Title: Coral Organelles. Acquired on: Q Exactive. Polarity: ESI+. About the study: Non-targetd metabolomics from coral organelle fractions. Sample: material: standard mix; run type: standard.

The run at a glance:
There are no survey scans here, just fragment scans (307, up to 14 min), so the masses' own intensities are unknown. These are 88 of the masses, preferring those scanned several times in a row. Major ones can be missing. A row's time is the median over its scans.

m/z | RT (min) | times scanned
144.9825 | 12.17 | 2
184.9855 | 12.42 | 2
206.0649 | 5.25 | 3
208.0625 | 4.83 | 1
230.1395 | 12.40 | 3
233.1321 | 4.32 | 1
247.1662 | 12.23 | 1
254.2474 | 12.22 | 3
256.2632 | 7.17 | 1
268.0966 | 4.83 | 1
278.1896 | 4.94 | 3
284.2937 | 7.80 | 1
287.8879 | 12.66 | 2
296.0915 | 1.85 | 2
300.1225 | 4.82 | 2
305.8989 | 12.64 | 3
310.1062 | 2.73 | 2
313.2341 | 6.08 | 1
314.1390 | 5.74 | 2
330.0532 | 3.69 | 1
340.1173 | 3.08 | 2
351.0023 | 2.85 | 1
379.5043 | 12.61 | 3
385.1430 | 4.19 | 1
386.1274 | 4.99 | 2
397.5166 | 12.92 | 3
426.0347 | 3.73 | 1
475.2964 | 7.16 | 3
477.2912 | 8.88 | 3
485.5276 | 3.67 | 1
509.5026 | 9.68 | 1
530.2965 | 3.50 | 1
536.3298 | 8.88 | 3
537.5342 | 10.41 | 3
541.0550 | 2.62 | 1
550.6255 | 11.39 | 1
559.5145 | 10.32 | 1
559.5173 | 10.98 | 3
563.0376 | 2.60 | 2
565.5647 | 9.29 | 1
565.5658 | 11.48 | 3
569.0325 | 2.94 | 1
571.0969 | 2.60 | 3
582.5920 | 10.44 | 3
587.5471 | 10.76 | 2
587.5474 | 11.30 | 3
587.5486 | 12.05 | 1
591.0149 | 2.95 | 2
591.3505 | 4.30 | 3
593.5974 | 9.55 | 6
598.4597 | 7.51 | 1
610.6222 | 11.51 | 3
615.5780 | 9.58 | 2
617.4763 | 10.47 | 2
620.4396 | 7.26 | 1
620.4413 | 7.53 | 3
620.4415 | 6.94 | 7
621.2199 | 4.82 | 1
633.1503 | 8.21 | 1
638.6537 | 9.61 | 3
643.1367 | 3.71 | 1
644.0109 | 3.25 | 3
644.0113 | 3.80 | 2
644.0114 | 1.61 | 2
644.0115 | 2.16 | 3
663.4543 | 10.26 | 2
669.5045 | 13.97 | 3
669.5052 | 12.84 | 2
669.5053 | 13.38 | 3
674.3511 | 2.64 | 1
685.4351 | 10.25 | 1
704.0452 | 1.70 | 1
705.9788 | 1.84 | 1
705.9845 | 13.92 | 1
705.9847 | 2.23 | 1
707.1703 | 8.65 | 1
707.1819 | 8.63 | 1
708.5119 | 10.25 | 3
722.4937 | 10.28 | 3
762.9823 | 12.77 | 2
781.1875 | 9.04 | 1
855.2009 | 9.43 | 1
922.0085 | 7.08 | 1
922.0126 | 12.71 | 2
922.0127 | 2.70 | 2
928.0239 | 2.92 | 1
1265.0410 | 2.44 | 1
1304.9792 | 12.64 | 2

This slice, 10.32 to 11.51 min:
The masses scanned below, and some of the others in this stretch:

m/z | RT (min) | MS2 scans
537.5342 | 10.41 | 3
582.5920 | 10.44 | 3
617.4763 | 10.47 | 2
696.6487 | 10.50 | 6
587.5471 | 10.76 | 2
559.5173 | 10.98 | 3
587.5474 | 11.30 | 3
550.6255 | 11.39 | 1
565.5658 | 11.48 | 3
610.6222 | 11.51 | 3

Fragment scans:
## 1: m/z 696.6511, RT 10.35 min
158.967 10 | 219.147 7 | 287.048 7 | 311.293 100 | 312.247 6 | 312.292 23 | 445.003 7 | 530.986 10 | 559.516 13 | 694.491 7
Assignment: Ion formula C43H86NO5+; adduct and structure open.

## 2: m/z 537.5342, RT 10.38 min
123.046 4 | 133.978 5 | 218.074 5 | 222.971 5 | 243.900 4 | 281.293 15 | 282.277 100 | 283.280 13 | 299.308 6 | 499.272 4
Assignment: Ion formula C34H69N2O2+; adduct and structure open. This scan alone may not settle the call.

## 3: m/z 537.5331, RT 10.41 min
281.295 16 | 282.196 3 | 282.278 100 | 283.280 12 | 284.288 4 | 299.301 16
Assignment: Tentatively N-[2-(hexadecanoylamino)ethyl]hexadecanamide, CCCCCCCCCCCCCCCC(=O)NCCNC(=O)CCCCCCCCCCCCCCC or a related isomer (C34H68N2O2, [M+H]+). This scan alone may not settle the call.

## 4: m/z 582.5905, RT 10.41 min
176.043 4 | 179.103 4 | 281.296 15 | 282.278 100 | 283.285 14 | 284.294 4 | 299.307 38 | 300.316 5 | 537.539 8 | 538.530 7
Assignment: Assigned product ions: 299.307 C18H39N2O+, 281.296 C18H37N2+. Ion formula probably C36H76N3O2+.

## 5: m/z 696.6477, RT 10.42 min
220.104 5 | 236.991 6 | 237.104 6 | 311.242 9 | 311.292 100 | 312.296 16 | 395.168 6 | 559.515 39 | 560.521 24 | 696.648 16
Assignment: Ion formula probably C43H86NO5+. This scan alone may not settle the call.

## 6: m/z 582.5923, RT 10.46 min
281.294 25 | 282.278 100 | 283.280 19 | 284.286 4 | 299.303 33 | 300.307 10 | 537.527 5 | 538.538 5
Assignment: Ion formula probably C36H76N3O2+. This scan alone may not settle the call.

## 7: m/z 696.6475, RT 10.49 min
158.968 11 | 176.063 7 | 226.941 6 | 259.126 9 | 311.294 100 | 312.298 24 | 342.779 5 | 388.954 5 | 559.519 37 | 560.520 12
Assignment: Ion formula probably C43H86NO5+. This scan alone may not settle the call.

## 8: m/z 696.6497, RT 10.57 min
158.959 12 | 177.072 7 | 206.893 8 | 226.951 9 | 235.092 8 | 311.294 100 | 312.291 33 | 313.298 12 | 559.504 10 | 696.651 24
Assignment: Ion formula probably C43H86NO5+.

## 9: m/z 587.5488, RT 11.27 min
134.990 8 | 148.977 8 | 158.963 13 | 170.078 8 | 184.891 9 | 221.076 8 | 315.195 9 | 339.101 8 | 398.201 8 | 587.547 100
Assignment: Ion formula probably C36H72N2NaO2+. Another ion of the same compound would help confirm this.

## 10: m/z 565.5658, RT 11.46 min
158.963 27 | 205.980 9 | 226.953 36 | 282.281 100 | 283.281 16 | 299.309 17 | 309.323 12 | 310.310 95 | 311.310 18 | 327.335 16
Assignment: Ion formula C36H73N2O2+; adduct and structure open. This scan alone may not settle the call.

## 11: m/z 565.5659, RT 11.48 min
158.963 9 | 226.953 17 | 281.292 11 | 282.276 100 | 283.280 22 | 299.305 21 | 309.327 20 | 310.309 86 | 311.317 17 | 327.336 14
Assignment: Ion formula C36H73N2O2+; adduct and structure open. This scan alone may not settle the call.

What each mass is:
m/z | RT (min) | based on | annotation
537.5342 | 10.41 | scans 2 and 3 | tentatively N-[2-(hexadecanoylamino)ethyl]hexadecanamide or an isomer, C34H68N2O2 [M+H]+, usually a lab contaminant
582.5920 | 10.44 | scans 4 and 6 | tentatively C36H76N3O2+
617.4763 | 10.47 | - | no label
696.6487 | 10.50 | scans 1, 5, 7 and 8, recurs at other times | probably C43H86NO5+ (perhaps background, or a peak's tail)
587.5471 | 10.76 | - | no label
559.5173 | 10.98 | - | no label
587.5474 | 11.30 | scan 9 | tentatively C36H72N2NaO2+
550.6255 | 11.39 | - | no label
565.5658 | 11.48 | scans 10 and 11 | probably C36H73N2O2+
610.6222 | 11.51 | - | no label